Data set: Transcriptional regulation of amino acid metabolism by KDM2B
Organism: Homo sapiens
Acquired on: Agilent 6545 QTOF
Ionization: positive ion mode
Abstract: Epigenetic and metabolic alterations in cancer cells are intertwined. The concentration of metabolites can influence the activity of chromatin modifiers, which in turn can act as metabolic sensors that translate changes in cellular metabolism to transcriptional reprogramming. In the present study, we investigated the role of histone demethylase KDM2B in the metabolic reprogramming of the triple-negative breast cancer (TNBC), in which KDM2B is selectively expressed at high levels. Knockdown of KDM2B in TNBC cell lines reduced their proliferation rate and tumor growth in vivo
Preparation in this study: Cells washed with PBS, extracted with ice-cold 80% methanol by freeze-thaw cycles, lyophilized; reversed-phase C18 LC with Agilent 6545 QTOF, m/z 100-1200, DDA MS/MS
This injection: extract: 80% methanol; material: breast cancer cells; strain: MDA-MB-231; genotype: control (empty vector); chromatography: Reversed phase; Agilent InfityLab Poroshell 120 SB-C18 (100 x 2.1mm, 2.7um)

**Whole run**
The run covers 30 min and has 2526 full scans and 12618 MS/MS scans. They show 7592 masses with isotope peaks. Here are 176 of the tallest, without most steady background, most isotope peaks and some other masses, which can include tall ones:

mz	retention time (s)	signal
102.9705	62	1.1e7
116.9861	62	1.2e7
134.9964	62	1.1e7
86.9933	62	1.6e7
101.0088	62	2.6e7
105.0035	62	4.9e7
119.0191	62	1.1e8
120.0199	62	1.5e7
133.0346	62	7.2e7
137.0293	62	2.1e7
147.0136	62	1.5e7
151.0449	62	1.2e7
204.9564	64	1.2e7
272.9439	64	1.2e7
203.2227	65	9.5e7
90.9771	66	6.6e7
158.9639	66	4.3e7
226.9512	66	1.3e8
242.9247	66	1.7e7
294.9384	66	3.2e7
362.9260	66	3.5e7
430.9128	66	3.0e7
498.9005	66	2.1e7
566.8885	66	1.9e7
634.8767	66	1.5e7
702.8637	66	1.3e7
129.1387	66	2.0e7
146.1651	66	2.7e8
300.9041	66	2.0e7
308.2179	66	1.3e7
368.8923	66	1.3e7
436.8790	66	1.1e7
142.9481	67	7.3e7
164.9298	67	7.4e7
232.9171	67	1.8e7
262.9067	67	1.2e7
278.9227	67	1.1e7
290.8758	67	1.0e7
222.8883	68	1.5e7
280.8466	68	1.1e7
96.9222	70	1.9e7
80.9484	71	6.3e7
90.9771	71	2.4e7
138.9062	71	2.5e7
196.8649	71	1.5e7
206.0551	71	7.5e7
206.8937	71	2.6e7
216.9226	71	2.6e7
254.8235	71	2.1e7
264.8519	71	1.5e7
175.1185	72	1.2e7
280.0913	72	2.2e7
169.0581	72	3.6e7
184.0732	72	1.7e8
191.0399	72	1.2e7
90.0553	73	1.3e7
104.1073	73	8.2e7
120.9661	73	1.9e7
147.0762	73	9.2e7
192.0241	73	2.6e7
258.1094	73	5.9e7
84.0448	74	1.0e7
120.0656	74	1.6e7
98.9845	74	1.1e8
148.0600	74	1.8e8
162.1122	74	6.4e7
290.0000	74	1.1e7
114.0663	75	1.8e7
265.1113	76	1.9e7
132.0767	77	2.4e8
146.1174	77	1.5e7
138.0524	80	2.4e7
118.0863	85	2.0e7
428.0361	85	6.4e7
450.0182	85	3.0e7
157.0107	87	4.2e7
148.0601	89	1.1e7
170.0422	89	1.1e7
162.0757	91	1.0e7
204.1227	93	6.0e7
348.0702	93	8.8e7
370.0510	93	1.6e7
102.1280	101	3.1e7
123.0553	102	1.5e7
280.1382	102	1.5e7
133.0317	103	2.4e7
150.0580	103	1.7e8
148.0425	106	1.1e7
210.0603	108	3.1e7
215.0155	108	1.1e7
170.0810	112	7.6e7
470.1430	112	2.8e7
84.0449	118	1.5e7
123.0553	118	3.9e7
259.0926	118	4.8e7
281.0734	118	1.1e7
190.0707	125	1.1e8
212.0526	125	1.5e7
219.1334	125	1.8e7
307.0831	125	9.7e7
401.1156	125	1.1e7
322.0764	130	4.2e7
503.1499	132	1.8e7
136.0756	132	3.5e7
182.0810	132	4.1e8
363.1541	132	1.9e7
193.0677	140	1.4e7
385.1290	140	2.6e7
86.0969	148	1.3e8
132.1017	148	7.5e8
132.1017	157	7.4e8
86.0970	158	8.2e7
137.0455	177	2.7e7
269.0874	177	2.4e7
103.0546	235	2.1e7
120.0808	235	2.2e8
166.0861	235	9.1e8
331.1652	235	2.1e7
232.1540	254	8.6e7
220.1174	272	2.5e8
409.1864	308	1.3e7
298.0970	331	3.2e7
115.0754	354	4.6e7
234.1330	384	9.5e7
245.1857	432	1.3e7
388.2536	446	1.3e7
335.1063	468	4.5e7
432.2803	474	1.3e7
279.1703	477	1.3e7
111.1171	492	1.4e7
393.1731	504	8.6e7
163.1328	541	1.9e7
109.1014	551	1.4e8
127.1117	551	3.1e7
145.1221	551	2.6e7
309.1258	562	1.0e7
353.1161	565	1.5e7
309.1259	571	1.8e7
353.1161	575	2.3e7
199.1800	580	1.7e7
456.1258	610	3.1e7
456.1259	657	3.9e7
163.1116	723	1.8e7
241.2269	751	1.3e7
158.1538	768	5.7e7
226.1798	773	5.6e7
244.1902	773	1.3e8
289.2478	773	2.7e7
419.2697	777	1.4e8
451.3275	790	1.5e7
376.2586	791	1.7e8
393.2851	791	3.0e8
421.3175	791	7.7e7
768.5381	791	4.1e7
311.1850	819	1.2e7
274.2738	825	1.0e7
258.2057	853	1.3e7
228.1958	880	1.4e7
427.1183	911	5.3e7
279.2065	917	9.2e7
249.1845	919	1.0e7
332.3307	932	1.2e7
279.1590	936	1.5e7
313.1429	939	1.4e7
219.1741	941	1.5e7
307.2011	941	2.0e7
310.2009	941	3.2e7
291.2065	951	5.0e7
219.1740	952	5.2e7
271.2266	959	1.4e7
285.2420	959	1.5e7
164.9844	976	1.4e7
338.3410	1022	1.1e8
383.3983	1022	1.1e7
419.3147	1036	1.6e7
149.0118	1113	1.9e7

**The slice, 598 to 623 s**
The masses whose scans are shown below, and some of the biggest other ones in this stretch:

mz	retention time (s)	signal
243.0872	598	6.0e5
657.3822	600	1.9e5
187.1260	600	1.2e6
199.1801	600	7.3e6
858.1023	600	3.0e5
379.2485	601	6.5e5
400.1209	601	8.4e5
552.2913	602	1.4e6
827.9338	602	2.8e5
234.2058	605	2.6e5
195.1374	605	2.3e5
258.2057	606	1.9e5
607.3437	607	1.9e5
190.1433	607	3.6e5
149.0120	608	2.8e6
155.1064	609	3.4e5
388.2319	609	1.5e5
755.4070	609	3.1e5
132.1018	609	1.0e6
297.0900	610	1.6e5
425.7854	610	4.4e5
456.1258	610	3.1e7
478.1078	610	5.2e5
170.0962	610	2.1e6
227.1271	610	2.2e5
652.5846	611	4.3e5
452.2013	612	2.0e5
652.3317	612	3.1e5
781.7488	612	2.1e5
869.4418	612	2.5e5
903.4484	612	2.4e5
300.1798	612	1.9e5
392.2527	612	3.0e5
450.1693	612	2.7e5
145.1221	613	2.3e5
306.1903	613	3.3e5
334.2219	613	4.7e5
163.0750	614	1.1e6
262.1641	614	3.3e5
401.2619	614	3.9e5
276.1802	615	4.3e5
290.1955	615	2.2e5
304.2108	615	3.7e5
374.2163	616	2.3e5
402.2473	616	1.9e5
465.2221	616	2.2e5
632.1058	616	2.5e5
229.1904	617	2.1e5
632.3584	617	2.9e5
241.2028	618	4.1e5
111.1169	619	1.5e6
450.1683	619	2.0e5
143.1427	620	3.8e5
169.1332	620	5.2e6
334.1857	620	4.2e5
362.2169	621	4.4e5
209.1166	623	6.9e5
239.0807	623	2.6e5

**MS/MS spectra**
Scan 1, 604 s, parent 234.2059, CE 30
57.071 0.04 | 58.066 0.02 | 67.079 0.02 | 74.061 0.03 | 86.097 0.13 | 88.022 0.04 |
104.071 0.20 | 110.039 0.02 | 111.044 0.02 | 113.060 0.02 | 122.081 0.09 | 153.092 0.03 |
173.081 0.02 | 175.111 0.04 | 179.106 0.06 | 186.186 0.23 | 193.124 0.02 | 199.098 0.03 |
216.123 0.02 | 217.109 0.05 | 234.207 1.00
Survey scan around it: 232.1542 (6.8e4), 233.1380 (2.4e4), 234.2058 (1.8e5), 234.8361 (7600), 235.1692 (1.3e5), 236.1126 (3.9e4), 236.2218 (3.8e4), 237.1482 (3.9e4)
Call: Composition C12H28NO3+; not identified further. Confidence 1.00. Class: Organonitrogen compounds.
Possible structures for C12H28NO3 [M]+ (probability): CCCCCCCC[N+](CO)(CO)CCO (in silico), p=0.06; CCCCCCCC[N+](O)(CCO)CCO (in silico), p=0.05; other, p=0.89
Assigned peaks: 57.071 = C4H9+; 58.066 = C3H8N+; 74.061 = C3H8NO+; 86.097 = C5H12N+; 104.071 = C4H10NO2+; 113.060 = C6H9O2+; 122.081 = C4H12NO3+; 186.186 = C11H24NO+ (loss of CH4O2); 234.207 = precursor

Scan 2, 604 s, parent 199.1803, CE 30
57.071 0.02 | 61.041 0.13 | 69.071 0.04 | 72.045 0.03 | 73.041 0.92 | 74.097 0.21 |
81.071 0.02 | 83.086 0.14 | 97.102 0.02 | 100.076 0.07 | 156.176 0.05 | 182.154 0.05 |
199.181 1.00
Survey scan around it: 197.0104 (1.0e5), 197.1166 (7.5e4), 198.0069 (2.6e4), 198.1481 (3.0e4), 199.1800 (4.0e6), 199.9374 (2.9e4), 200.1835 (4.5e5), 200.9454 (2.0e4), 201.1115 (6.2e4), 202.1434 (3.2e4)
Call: Ion C11H23N2O+, likely [M+H]+ of C11H22N2O; structure open. Confidence 0.89.
Possible structures for C11H22N2O [M+H]+ (probability): 3-cyclohexyl-1,1-diethylurea, CCN(CC)C(=O)NC1CCCCC1, p=0.10; other, p=0.90
Assigned peaks: 69.071 = C5H9+; 73.041 = C2H5N2O+; 74.097 = C4H12N+; 83.086 = C6H11+; 100.076 = C5H10NO+ (loss of C6H13N); 156.176 = C10H22N+ (loss of HNCO); 182.154 = C11H20NO+ (loss of NH3); 199.181 = precursor

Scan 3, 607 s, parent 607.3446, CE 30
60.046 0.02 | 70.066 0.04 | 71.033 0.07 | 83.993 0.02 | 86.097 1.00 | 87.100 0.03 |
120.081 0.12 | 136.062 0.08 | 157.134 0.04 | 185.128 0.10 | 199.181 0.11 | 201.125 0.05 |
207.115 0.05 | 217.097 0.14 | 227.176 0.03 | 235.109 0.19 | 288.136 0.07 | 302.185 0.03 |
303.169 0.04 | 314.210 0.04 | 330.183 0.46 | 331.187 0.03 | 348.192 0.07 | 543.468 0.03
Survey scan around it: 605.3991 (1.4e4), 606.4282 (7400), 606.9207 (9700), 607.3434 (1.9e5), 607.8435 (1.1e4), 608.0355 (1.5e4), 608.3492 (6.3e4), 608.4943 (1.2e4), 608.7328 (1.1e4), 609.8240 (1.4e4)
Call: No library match. Formula: undetermined. Small ions: 136.062 C5H6N5+, 120.081 C8H10N+, 86.097 C5H12N+.

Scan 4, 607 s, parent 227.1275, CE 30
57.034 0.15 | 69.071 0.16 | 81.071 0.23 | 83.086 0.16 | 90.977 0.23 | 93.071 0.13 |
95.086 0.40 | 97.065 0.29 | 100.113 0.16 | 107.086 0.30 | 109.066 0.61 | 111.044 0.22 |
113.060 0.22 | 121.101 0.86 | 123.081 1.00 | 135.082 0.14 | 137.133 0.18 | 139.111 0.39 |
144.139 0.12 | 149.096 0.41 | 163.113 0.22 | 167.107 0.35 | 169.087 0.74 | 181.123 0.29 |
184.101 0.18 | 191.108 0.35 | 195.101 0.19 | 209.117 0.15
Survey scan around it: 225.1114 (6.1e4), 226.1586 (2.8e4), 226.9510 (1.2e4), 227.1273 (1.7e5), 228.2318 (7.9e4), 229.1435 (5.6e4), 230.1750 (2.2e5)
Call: Ion C12H19O4+, likely [M+H]+ of C12H18O4; structure open. Confidence 0.82.
Assigned peaks: 57.034 = C3H5O+; 69.071 = C5H9+; 81.071 = C6H9+; 83.086 = C6H11+; 93.071 = C7H9+; 95.086 = C7H11+; 97.065 = C6H9O+; 107.086 = C8H11+; 109.066 = C7H9O+; 111.044 = C6H7O2+; 113.060 = C6H9O2+; 121.101 = C9H13+; 123.081 = C8H11O+; 135.082 = C9H11O+ (loss of C3H8O3); 137.133 = C10H17+ (loss of C2H2O4); 163.113 = C11H15O+ (loss of CH2O2 + H2O); 167.107 = C10H15O2+ (loss of C2H4O2); 169.087 = C9H13O3+ (loss of C3H6O); 181.123 = C11H17O2+ (loss of CH2O2); 191.108 = C12H15O2+ (loss of 2 H2O); 209.117 = C12H17O3+ (loss of H2O)

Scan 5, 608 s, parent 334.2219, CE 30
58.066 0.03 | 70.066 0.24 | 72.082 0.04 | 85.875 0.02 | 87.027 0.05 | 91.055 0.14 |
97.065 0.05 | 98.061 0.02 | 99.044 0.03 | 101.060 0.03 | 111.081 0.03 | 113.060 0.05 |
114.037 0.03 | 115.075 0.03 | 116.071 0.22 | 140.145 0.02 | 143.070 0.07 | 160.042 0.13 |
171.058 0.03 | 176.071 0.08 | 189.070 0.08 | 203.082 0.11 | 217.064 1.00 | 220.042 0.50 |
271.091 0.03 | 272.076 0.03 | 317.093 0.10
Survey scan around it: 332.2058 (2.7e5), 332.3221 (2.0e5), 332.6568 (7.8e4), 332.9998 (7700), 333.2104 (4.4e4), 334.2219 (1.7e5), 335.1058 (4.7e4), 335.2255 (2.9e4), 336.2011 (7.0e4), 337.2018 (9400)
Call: Composition C16H32NO6+; not identified further. This scan alone may not settle the call. Some main peaks are unassigned, so the spectrum may be mixed.

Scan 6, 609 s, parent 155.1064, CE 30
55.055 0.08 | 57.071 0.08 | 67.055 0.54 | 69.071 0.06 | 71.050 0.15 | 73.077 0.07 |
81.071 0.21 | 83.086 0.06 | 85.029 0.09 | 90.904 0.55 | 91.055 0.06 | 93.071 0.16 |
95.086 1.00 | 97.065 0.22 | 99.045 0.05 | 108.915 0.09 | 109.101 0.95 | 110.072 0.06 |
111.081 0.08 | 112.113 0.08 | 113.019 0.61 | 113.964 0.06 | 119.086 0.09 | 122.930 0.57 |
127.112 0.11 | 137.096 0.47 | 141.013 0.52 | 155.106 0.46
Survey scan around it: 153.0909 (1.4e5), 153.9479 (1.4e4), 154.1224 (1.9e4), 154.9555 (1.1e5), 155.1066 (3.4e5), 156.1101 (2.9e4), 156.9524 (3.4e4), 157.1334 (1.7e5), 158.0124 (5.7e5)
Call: Ion C9H15O2+, likely [M+H]+ of C9H14O2; structure open. Confidence 0.86.
Assigned peaks: 55.055 = C4H7+; 57.071 = C4H9+ (loss of C5H6O2); 67.055 = C5H7+ (loss of C4H8O2); 69.071 = C5H9+ (loss of C4H6O2); 71.050 = C4H7O+ (loss of C5H8O); 81.071 = C6H9+ (loss of C3H6O2); 83.086 = C6H11+ (loss of C3H4O2); 85.029 = C4H5O2+ (loss of C5H10); 91.055 = C7H7+; 93.071 = C7H9+ (loss of C2H6O2); 95.086 = C7H11+ (loss of C2H4O2); 97.065 = C6H9O+ (loss of C3H6O); 99.045 = C5H7O2+ (loss of C4H8); 109.101 = C8H13+ (loss of CH2O2); 111.081 = C7H11O+ (loss of C2H4O); 119.086 = C9H11+ (loss of 2 H2O); 127.112 = C8H15O+ (loss of CO); 137.096 = C9H13O+ (loss of H2O); 155.106 = precursor

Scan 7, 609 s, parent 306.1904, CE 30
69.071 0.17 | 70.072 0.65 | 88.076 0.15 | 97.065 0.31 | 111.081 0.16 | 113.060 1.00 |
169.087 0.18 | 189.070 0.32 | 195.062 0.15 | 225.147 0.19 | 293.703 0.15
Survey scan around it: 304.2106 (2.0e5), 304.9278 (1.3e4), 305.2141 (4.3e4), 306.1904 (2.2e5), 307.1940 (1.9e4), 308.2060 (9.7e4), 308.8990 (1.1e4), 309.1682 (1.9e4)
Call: Best ion formula, uncertain: C14H28NO6+.

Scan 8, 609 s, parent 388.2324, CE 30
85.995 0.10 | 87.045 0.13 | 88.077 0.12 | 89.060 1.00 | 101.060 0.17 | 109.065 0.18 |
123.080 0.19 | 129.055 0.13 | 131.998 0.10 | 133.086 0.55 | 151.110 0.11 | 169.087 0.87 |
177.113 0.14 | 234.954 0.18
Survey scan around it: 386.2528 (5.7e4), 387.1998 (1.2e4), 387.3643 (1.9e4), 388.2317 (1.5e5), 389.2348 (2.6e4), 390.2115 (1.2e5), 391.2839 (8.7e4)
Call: Ion C19H34NO7+, likely [M+NH4]+ of C19H30O7; structure open. Confidence 0.73.
Assigned peaks: 87.045 = C4H7O2+; 89.060 = C4H9O2+; 101.060 = C5H9O2+; 109.065 = C7H9O+; 123.080 = C8H11O+; 129.055 = C6H9O3+; 133.086 = C6H13O3+; 169.087 = C9H13O3+; 177.113 = C8H17O4+

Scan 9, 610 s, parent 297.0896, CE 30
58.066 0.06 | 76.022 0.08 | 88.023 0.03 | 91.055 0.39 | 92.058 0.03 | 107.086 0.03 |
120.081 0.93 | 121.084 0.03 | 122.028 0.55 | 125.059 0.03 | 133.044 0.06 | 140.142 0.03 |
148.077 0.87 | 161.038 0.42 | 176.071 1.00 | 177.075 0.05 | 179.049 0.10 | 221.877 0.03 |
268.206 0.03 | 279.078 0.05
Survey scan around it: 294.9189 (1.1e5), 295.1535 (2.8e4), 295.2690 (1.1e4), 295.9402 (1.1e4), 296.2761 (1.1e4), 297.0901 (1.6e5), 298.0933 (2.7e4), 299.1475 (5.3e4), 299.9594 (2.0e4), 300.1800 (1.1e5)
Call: Ion C13H17N2O4S+, likely [M+H]+ of C13H16N2O4S; structure open. Confidence 1.00. Class: Carboxylic acids and derivatives.
Possible structures for C13H16N2O4S [M+H]+ (probability): O=C(Cc1ccccc1)NCC(=O)NC(CS)C(=O)O (in silico), p=0.22; other, p=0.78
Assigned peaks: 58.066 = C3H8N+; 76.022 = C2H6NS+; 91.055 = C7H7+; 120.081 = C8H10N+; 122.028 = C3H8NO2S+; 133.044 = C4H9N2OS+; 148.077 = C9H10NO+; 176.071 = C10H10NO2+; 179.049 = C5H11N2O3S+

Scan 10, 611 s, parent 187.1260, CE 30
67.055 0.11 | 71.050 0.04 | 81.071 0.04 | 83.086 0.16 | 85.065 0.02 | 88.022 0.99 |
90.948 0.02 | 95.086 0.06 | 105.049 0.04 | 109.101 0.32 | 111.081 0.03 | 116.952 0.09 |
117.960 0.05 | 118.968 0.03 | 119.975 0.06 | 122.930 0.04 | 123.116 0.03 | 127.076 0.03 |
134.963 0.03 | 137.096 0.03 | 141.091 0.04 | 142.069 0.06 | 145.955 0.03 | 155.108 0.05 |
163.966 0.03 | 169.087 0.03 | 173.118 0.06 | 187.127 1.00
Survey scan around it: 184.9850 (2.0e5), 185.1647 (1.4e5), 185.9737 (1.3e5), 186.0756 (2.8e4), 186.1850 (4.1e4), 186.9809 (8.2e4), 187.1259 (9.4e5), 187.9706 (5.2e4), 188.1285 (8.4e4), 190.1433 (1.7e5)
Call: Tentatively 3-cyclohexyl-1,1-dimethylthiourea, CN(C)C(=S)NC1CCCCC1 (C9H18N2S, [M+H]+). Confidence 0.59.
Possible structures for C9H18N2S [M+H]+ (probability): 3-cyclohexyl-1,1-dimethylthiourea, CN(C)C(=S)NC1CCCCC1, p=0.59; other, p=0.41
Assigned peaks: 67.055 = C5H7+; 83.086 = C6H11+; 88.022 = C3H6NS+ (loss of C6H13N); 95.086 = C7H11+ (loss of C2H8N2S); 105.049 = C3H9N2S+ (loss of C6H10); 109.101 = C8H13+ (loss of CH6N2S); 142.069 = C7H12NS+ (loss of C2H7N); 187.127 = precursor

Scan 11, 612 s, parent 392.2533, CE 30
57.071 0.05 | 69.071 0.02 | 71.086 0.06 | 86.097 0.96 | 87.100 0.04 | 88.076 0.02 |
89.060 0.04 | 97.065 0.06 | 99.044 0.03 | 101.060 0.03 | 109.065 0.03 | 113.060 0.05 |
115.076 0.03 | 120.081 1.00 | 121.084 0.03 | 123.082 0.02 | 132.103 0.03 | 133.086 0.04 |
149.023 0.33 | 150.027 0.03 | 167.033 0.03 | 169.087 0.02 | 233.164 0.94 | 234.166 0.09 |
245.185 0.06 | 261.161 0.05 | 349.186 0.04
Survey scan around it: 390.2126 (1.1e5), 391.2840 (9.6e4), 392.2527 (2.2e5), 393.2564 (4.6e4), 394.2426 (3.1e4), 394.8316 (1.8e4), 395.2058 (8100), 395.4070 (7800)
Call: [M+H]+ of C21H33N3O4; a weak lead is Phe-Leu-Leu, CC(C)CC(NC(=O)C(CC(C)C)NC(=O)C(N)Cc1ccccc1)C(=O)O or something close to it. Confidence 0.52. Class: Polypeptides.
Possible structures for C21H33N3O4 [M+H]+ (probability): Phe-Leu-Leu, CC(C)CC(NC(=O)C(CC(C)C)NC(=O)C(N)Cc1ccccc1)C(=O)O, p=0.33; Phe-Leu-Ile, CCC(C)C(NC(=O)C(CC(C)C)NC(=O)C(N)Cc1ccccc1)C(=O)O, p=0.14; Phe-Ile-Leu, CCC(C)C(NC(=O)C(N)Cc1ccccc1)C(=O)NC(CC(C)C)C(=O)O, p=0.08; Phe-Ile-Ile, CCC(C)C(NC(=O)C(NC(=O)C(N)Cc1ccccc1)C(C)CC)C(=O)O, p=0.05; other, p=0.40
Assigned peaks: 57.071 = C4H9+; 71.086 = C5H11+; 86.097 = C5H12N+; 97.065 = C6H9O+; 113.060 = C6H9O2+; 120.081 = C8H10N+; 149.023 = C8H5O3+; 261.161 = C15H21N2O2+

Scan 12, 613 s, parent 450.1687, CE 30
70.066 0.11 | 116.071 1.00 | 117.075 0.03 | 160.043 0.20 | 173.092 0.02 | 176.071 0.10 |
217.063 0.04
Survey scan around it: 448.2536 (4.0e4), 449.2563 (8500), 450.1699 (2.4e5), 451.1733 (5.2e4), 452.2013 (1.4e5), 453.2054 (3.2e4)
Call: Composition C21H28N3O6S+; not identified further. Confidence 0.98. Class: Carboxylic acids and derivatives.
Assigned peaks: 70.066 = C4H8N+; 116.071 = C5H10NO2+; 160.043 = C6H10NO2S+; 176.071 = C10H10NO2+

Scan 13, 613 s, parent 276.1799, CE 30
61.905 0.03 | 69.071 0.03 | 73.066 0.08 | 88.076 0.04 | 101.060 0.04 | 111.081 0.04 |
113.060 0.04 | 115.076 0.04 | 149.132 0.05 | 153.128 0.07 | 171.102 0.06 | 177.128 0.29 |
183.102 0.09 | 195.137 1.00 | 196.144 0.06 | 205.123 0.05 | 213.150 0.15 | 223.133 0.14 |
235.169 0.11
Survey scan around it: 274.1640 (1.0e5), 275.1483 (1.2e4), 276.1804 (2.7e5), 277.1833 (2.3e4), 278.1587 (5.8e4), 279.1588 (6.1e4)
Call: Ion C13H26NO5+, likely [M+NH4]+ of C13H22O5; structure open.

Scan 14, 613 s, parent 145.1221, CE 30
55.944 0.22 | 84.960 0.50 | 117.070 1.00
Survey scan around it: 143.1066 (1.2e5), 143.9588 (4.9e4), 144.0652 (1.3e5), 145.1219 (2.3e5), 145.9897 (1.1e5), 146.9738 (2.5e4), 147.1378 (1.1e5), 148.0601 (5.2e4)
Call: Ion C8H17O2+, likely [M+H]+ of C8H16O2; structure open. Some main peaks are unassigned, so the spectrum may be mixed.

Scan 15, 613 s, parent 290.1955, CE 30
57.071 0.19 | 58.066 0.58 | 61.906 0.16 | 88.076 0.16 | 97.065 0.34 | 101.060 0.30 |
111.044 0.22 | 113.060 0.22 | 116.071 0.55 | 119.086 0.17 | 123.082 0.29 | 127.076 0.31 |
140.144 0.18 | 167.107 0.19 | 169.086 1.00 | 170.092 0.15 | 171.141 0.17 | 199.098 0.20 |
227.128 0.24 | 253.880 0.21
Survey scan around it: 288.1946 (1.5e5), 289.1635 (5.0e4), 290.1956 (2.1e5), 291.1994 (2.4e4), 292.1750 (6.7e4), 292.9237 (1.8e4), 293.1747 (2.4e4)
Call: Best ion formula, uncertain: C14H28NO5+. This scan alone may not settle the call. Confidence 0.77.
Assigned peaks: 57.071 = C4H9+; 58.066 = C3H8N+; 88.076 = C4H10NO+; 97.065 = C6H9O+; 101.060 = C5H9O2+; 111.044 = C6H7O2+; 113.060 = C6H9O2+; 116.071 = C5H10NO2+; 119.086 = C9H11+; 123.082 = C8H11O+; 127.076 = C7H11O2+; 140.144 = C9H18N+; 227.128 = C12H19O4+

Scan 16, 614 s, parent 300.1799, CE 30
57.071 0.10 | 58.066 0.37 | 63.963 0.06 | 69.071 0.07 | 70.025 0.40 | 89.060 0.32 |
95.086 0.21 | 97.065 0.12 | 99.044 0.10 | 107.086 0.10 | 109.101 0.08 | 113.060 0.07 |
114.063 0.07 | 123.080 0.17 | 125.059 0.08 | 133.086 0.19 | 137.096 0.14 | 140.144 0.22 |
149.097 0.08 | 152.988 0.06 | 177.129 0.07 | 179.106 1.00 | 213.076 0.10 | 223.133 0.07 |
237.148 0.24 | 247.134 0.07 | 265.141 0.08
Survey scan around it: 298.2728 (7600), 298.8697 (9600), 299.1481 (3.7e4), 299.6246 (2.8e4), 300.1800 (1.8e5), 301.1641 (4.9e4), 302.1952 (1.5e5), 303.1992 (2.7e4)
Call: Best ion formula, uncertain: C15H26NO5+. Confidence 0.81.
Assigned peaks: 57.071 = C4H9+; 69.071 = C5H9+; 89.060 = C4H9O2+; 95.086 = C7H11+; 97.065 = C6H9O+; 99.044 = C5H7O2+; 107.086 = C8H11+; 109.101 = C8H13+; 113.060 = C6H9O2+; 123.080 = C8H11O+; 125.059 = C7H9O2+; 133.086 = C6H13O3+; 137.096 = C9H13O+; 149.097 = C10H13O+; 177.129 = C12H17O+; 213.076 = C10H13O5+ (loss of C5H13N); 223.133 = C13H19O3+ (loss of C2H7NO2); 247.134 = C15H19O3+ (loss of 2 H2O + NH3)

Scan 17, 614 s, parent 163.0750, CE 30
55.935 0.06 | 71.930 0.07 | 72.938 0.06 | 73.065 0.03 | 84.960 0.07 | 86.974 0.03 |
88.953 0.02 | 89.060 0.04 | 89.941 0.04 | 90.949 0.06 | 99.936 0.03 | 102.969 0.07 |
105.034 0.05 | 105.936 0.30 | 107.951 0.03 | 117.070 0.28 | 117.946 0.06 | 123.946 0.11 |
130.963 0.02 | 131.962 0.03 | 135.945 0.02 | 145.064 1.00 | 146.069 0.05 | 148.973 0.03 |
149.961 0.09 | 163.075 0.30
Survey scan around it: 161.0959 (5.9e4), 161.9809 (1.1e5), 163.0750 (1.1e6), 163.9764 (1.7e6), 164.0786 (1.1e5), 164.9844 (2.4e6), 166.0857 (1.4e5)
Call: Ion C10H11O2+, likely [M+H]+ of C10H10O2; structure open. Confidence 0.93.
Assigned peaks: 105.034 = C7H5O+ (loss of C3H6O); 117.070 = C9H9+ (loss of CH2O2); 145.064 = C10H9O+ (loss of H2O); 163.075 = precursor

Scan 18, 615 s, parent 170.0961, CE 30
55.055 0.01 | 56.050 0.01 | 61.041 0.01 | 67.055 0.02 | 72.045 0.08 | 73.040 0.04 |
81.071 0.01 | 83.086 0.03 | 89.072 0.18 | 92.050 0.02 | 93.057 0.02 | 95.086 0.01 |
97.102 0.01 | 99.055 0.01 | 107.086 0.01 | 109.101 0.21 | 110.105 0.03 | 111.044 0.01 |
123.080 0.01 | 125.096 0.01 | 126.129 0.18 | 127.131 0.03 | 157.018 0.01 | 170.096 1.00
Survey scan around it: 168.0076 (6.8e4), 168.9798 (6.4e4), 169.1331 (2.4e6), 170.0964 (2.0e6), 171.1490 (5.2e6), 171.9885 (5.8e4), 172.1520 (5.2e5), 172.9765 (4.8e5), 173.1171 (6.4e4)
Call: Best ion formula, uncertain: C12H12N+.

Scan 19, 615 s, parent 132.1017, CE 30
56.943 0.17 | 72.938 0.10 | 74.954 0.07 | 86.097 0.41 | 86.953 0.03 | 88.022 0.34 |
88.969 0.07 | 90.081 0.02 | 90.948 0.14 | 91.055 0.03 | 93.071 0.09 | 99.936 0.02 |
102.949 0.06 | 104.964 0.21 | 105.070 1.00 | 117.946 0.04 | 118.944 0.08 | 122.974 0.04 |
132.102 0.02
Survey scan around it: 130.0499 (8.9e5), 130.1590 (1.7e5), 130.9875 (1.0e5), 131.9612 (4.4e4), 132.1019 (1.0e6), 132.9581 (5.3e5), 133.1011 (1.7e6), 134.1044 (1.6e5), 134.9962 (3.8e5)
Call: Composition C6H14NO2+; not identified further. Some main peaks are unassigned, so the spectrum may be mixed.

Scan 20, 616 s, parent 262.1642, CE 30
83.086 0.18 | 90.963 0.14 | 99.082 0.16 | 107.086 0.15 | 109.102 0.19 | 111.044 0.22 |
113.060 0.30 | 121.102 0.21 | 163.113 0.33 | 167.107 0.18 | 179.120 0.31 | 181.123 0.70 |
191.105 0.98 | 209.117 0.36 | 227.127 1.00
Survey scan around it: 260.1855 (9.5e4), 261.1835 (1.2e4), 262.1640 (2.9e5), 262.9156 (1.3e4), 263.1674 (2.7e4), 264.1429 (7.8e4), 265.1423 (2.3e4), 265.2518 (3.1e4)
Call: Ion C12H24NO5+, likely [M+NH4]+ of C12H20O5; structure open. Confidence 0.94.
Assigned peaks: 83.086 = C6H11+; 99.082 = C6H11O+; 107.086 = C8H11+; 109.102 = C8H13+; 111.044 = C6H7O2+; 113.060 = C6H9O2+; 121.102 = C9H13+; 163.113 = C11H15O+; 167.107 = C10H15O2+; 181.123 = C11H17O2+; 209.117 = C12H17O3+ (loss of 2 H2O + NH3)

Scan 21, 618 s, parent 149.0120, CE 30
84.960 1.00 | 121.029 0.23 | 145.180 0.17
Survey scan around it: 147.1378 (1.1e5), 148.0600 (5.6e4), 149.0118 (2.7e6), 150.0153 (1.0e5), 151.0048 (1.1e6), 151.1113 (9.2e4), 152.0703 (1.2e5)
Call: Likely calcium adduct ion: CaC3H9O4+. This scan alone may not settle the call. Confidence 0.71.

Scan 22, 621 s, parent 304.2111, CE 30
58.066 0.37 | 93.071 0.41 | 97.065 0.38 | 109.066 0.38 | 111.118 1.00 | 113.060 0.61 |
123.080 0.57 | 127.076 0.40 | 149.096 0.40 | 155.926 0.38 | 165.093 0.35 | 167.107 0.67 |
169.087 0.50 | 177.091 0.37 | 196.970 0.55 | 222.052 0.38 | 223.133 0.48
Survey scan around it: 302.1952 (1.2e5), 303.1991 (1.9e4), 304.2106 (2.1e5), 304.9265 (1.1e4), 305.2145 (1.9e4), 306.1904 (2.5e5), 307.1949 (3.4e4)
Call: Best ion formula, uncertain: C15H30NO5+. Confidence 0.61.
Assigned peaks: 58.066 = C3H8N+; 93.071 = C7H9+; 97.065 = C6H9O+; 109.066 = C7H9O+; 111.118 = C8H15+; 113.060 = C6H9O2+; 123.080 = C8H11O+; 127.076 = C7H11O2+; 167.107 = C10H15O2+; 223.133 = C13H19O3+

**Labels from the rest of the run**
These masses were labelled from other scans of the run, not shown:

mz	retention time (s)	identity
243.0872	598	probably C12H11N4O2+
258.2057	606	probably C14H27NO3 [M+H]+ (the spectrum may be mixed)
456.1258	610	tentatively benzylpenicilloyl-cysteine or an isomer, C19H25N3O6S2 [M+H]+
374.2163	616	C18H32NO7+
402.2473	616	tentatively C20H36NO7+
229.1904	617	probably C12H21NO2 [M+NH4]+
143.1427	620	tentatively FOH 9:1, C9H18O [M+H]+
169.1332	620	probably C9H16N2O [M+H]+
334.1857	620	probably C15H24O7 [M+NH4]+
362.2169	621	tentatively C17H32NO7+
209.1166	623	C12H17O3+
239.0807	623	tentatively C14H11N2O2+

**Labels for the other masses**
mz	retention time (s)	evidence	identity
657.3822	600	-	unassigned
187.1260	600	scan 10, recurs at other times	tentatively 3-cyclohexyl-1,1-dimethylthiourea, C9H18N2S [M+H]+ (perhaps background, or a peak's tail)
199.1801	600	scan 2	probably C11H22N2O [M+H]+
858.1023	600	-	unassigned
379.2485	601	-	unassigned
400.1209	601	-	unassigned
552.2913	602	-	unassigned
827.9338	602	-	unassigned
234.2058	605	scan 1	C12H28NO3+
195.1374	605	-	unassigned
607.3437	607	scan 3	unassigned
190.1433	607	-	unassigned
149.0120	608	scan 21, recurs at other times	probably a calcium adduct ion (perhaps background, or a peak's tail)
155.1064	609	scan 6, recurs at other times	probably C9H14O2 [M+H]+ (perhaps background, or a peak's tail)
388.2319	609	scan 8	probably C19H30O7 [M+NH4]+
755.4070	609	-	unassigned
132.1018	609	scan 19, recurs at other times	probably C6H14NO2+ (the spectrum may be mixed) (perhaps background, or a peak's tail)
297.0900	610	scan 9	probably C13H16N2O4S [M+H]+
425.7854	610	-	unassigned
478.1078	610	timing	probably [M+Na]+ of the molecule that gives 456.1258 (tentatively benzylpenicilloyl-cysteine or an isomer)
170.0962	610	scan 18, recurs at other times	tentatively C12H12N+ (perhaps background, or a peak's tail)
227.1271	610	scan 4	probably C12H18O4 [M+H]+
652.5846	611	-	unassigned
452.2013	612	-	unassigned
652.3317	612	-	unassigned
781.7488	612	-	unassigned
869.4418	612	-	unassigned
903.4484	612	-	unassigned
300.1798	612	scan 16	tentatively C15H26NO5+
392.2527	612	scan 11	tentatively Phe-Leu-Leu or an isomer, C21H33N3O4 [M+H]+
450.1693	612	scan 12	C21H28N3O6S+
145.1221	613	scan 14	probably C8H16O2 [M+H]+ (the spectrum may be mixed)
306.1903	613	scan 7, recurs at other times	tentatively C14H28NO6+ (perhaps background, or a peak's tail)
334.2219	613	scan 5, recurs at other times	probably C16H32NO6+ (the spectrum may be mixed) (perhaps background, or a peak's tail)
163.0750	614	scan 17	probably C10H10O2 [M+H]+
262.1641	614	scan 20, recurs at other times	probably C12H20O5 [M+NH4]+ (perhaps background, or a peak's tail)
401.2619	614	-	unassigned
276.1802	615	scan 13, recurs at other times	probably C13H22O5 [M+NH4]+ (perhaps background, or a peak's tail)
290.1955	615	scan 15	tentatively C14H28NO5+
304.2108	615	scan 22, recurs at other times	tentatively C15H30NO5+ (perhaps background, or a peak's tail)
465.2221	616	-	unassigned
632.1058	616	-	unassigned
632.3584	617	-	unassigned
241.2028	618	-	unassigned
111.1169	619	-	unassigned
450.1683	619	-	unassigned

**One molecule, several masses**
- At 610 s, 2 masses probably come from one molecule, tentatively benzylpenicilloyl-cysteine or an isomer (C19H25N3O6S2): 456.1258 [M+H]+ and 478.1078 [M+Na]+.